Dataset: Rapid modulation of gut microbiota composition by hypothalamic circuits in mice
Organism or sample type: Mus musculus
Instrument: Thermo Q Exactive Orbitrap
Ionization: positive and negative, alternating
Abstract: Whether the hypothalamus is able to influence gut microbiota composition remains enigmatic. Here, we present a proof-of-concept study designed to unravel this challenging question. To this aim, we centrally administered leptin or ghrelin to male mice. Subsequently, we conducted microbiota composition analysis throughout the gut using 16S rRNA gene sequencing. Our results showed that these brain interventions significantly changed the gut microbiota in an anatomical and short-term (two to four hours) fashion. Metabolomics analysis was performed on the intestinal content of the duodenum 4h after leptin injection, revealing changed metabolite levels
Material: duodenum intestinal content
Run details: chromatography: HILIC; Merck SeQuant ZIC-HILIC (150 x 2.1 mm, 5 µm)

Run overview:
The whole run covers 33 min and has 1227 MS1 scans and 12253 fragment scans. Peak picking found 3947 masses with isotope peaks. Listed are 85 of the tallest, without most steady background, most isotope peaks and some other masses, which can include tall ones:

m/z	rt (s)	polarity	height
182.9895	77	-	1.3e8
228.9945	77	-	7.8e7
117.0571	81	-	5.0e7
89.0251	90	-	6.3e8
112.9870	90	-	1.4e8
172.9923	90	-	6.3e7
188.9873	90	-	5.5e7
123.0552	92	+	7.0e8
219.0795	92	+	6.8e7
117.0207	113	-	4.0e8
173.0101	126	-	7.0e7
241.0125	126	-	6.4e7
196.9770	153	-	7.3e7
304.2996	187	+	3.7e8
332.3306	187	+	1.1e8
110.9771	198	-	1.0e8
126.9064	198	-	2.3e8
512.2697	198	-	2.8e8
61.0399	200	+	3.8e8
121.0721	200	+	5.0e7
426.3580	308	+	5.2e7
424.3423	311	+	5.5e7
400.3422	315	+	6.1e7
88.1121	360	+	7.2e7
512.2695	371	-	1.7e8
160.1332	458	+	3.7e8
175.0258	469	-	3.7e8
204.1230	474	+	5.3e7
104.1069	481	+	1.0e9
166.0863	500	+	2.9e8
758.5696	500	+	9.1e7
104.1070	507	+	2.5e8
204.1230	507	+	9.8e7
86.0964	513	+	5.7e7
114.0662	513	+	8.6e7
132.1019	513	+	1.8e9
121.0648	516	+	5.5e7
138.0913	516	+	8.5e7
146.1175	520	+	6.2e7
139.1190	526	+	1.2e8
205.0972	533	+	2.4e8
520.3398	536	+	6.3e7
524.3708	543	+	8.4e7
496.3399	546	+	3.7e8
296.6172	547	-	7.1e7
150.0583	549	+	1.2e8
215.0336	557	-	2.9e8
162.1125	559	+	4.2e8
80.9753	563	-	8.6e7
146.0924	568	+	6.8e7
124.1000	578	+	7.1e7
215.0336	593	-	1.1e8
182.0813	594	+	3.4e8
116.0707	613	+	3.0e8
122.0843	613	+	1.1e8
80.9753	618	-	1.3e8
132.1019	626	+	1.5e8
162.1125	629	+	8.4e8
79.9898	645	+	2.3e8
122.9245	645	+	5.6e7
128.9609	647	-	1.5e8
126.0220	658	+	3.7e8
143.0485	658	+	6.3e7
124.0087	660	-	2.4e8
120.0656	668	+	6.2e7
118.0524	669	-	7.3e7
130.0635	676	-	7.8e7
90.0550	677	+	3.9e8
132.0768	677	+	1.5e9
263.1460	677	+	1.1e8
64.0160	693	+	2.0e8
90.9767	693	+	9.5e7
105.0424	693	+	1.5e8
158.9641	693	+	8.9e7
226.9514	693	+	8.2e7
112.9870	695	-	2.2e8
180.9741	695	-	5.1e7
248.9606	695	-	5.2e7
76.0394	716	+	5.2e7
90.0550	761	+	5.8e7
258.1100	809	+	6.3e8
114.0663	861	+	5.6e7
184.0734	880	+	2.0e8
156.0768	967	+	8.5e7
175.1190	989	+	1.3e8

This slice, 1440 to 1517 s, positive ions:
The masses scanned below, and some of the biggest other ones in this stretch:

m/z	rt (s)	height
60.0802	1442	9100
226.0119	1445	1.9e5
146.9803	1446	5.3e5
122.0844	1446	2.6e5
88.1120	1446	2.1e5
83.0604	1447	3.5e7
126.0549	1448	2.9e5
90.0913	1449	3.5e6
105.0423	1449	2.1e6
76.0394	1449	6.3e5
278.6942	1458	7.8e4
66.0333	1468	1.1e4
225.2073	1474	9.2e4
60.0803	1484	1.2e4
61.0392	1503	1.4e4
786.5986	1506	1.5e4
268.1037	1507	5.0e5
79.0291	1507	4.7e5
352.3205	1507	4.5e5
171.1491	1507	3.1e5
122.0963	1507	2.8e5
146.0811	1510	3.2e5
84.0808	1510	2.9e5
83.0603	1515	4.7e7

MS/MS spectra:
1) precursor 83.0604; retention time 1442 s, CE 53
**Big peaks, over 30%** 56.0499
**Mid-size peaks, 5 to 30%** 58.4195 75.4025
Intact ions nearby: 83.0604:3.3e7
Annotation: Likely formula C4H6N2 ([M+H]+, ion C4H7N2+). This scan alone may not settle the call. (p = 0.75).
Annotated peaks: 56.0499 = C3H6N+
Possible structures for C4H6N2 [M+H]+ (probability): Fomepizole, Cc1cn[nH]c1, p=19%; 1-Methylimidazole, Cn1ccnc1, p=4%; other, p=77%

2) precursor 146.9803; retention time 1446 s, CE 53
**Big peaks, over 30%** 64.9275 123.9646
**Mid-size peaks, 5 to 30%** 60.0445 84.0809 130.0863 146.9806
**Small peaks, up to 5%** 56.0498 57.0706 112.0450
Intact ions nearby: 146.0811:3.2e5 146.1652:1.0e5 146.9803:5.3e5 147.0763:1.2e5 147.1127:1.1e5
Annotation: Reads as inorganic or metal-containing ion. (p = 0.80)

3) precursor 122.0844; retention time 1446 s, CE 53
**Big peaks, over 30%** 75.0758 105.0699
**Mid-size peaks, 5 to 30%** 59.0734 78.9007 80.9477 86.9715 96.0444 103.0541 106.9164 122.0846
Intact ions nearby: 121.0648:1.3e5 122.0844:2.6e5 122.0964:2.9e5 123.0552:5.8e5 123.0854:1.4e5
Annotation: No confident match or formula. The spectrum may be mixed.

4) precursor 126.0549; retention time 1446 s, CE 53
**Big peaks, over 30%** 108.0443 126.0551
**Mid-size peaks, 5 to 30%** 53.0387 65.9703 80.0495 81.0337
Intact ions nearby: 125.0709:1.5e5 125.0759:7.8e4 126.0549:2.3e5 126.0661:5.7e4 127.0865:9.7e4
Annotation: Likely formula C6H7NO2 ([M+H]+, ion C6H8NO2+). (p = 0.84).
Annotated peaks: 126.0551 = C6H8NO2+ (precursor); 108.0443 = C6H6NO+; 81.0337 = C5H5O+; 80.0495 = C5H6N+; 53.0387 = C4H5+

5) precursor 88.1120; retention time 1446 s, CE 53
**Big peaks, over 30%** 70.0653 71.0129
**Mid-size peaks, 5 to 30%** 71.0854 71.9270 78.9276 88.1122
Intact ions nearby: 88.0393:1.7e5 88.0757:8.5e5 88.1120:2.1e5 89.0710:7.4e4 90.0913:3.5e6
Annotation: The ion is C5H14N+. The spectrum may be mixed.

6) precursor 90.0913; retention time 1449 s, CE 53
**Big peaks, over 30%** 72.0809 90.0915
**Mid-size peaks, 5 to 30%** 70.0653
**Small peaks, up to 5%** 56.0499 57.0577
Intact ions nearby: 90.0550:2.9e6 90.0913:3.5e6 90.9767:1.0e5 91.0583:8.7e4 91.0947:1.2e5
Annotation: Likely Dimethylethanolamine, CN(C)CCO (C4H11NO, [M+H]+). (p = 0.77).
Annotated peaks: 90.0915 = C4H12NO+ (precursor); 72.0809 = C4H10N+
Possible structures for C4H11NO [M+H]+ (probability): Dimethylethanolamine, CN(C)CCO, p=77%; other, p=23%

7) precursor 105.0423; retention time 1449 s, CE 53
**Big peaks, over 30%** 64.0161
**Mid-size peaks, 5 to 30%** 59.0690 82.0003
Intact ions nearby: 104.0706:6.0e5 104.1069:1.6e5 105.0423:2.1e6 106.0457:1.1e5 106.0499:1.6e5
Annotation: Tentative composition C4H6N2Na+. (p = 0.50).
Annotated peaks: 64.0161 = C2H3NNa+

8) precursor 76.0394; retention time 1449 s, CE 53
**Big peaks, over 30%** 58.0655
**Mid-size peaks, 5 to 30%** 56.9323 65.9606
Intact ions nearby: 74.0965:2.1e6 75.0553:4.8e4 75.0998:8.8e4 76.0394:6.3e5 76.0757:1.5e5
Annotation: Tentative composition C2H6NO2+. Much of the strong signal is not assigned to this ion.

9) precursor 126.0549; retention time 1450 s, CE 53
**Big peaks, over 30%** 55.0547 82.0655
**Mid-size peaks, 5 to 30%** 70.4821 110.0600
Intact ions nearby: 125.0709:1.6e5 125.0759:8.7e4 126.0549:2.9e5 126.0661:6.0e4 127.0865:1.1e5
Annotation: Likely formula C6H7NO2 ([M+H]+, ion C6H8NO2+). (p = 0.87).
Annotated peaks: 82.0655 = C5H8N+; 55.0547 = C4H7+

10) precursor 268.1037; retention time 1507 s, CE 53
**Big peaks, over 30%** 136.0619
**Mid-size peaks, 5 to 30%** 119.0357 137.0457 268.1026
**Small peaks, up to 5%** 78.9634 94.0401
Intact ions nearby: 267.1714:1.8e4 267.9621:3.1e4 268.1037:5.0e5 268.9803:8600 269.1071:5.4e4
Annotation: Likely Adenosine, Nc1ncnc2c1ncn2C1OC(CO)C(O)C1O (C10H13N5O4, [M+H]+). (p = 0.84).
Annotated peaks: 268.1026 = C10H14N5O4+ (precursor); 137.0457 = C5H5N4O+; 136.0619 = C5H6N5+ protonated adenine; 119.0357 = C5H3N4+; 94.0401 = C4H4N3+
Possible structures for C10H13N5O4 [M+H]+ (probability): Adenosine, Nc1ncnc2c1ncn2C1OC(CO)C(O)C1O, p=84%; other, p=16%

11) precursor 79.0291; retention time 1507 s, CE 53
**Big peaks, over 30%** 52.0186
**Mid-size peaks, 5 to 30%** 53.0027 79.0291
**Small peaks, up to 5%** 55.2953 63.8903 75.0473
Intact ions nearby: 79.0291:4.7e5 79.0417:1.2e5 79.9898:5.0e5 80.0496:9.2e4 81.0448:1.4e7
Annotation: Likely formula C4H2N2 ([M+H]+, ion C4H3N2+). (p = 0.84).
Annotated peaks: 79.0291 = C4H3N2+ (precursor); 52.0186 = C3H2N+

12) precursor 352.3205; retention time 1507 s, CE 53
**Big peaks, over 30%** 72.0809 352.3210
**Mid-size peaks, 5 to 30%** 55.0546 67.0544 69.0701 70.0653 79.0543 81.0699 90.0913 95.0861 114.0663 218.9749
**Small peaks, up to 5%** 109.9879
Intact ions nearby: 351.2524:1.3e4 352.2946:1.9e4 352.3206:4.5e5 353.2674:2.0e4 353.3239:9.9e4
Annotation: Tentatively 2-(dimethylamino)ethyl (9Z,12Z)-octadeca-9,12-dienoate, CCCCCC=CCC=CCCCCCCCC(=O)OCCN(C)C or a related isomer (C22H41NO2, [M+H]+). (p = 0.56). Class: Fatty Acyls.
Annotated peaks: 352.3210 = C22H42NO2+ (precursor); 95.0861 = C7H11+; 90.0913 = C4H12NO+; 81.0699 = C6H9+; 79.0543 = C6H7+; 72.0809 = C4H10N+; 70.0653 = C4H8N+; 69.0701 = C5H9+; 67.0544 = C5H7+; 55.0546 = C4H7+

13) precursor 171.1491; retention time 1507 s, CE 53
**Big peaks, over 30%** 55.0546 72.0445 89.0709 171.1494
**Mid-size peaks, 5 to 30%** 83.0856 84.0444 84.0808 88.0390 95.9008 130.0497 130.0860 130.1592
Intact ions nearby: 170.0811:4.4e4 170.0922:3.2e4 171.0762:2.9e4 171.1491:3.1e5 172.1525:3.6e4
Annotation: Tentatively 3-Cyclohexyl-1,1-dimethylurea, CN(C)C(=O)NC1CCCCC1 (C9H18N2O, [M+H]+). (p = 0.61).
Annotated peaks: 171.1494 = C9H19N2O+ (precursor); 89.0709 = C3H9N2O+; 84.0808 = C5H10N+; 84.0444 = C4H6NO+; 83.0856 = C6H11+; 72.0445 = C3H6NO+; 55.0546 = C4H7+
Possible structures for C9H18N2O [M+H]+ (probability): 3-Cyclohexyl-1,1-dimethylurea, CN(C)C(=O)NC1CCCCC1, p=61%; N,N,4,4,6-pentamethyl-5,6-dihydro-1,3-oxazin-2-amine, CC1CC(C)(C)N=C(N(C)C)O1, p=10%; other, p=29%

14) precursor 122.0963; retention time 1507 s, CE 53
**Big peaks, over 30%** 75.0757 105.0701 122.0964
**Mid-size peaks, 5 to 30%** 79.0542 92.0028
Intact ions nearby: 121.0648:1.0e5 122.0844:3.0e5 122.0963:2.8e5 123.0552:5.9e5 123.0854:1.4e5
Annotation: The ion is C8H12N+. The spectrum may be mixed.

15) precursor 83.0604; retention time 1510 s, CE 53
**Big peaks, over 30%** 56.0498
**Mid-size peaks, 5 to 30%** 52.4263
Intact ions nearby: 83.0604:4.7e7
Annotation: The ion is C4H7N2+. This scan alone may not settle the call. (p = 0.98).
Annotated peaks: 56.0498 = C3H6N+
Possible structures for C4H6N2 [M+H]+ (probability): Fomepizole, Cc1cn[nH]c1, p=13%; other, p=87%

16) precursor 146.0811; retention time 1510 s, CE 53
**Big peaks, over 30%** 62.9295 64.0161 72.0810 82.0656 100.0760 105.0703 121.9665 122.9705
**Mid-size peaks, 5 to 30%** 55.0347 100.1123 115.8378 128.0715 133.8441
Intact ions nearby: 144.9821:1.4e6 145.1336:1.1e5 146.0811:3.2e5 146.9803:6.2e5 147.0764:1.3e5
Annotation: Likely formula C6H11NO3 ([M+H]+, ion C6H12NO3+). Much of the strong signal is not assigned to this ion.

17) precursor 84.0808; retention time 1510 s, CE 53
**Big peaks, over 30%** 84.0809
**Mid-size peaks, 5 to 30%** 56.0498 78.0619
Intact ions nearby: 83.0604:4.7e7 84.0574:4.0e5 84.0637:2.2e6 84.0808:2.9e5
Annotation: The ion is C5H10N+. This scan alone may not settle the call. (p = 0.97) The spectrum may be mixed.
Annotated peaks: 84.0809 = C5H10N+ (precursor); 56.0498 = C3H6N+
Possible structures for C5H9N [M+H]+ (probability): 2-ethyl-3-methyl-1H-azirine, CCC1=C(C)N1, p=22%; 1,2,3,6-Tetrahydropyridine, C1=CCNCC1, p=7%; 1-prop-1-en-2-ylaziridine, C=C(C)N1CC1, p=5%; other, p=66%

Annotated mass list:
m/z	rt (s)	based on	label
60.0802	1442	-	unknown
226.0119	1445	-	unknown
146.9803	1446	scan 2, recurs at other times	probably an inorganic or metal-containing ion (perhaps background, or a peak's tail)
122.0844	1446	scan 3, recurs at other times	unknown (perhaps background, or a peak's tail)
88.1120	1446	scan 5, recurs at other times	probably C5H14N+ (the spectrum may be mixed) (perhaps background, or a peak's tail)
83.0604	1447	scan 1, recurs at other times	probably C4H6N2 [M+H]+ (perhaps background, or a peak's tail)
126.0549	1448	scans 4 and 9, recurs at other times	probably C6H7NO2 [M+H]+ (perhaps background, or a peak's tail)
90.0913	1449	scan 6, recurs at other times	likely Dimethylethanolamine, C4H11NO [M+H]+ (perhaps background, or a peak's tail)
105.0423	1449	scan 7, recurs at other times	tentatively C4H6N2Na+ (perhaps background, or a peak's tail)
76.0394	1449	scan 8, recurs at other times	tentatively C2H6NO2+ (the spectrum may be mixed) (perhaps background, or a peak's tail)
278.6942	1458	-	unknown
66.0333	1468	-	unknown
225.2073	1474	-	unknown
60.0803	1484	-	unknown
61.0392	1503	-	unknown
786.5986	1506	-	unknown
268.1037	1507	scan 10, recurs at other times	likely Adenosine, C10H13N5O4 [M+H]+ (perhaps background, or a peak's tail)
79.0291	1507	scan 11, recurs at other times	probably C4H2N2 [M+H]+ (perhaps background, or a peak's tail)
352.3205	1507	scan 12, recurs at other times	tentatively 2-(dimethylamino)ethyl (9Z,12Z)-octadeca-9,12-dienoate or an isomer, C22H41NO2 [M+H]+ (perhaps background, or a peak's tail)
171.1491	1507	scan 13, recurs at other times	tentatively 3-Cyclohexyl-1,1-dimethylurea, C9H18N2O [M+H]+ (perhaps background, or a peak's tail)
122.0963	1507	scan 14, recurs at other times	probably C8H12N+ (the spectrum may be mixed) (perhaps background, or a peak's tail)
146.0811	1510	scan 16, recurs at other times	probably C6H11NO3 [M+H]+ (the spectrum may be mixed) (perhaps background, or a peak's tail)
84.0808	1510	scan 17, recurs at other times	probably C5H10N+ (the spectrum may be mixed) (perhaps background, or a peak's tail)
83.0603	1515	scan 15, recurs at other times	probably C4H7N2+ (perhaps background, or a peak's tail)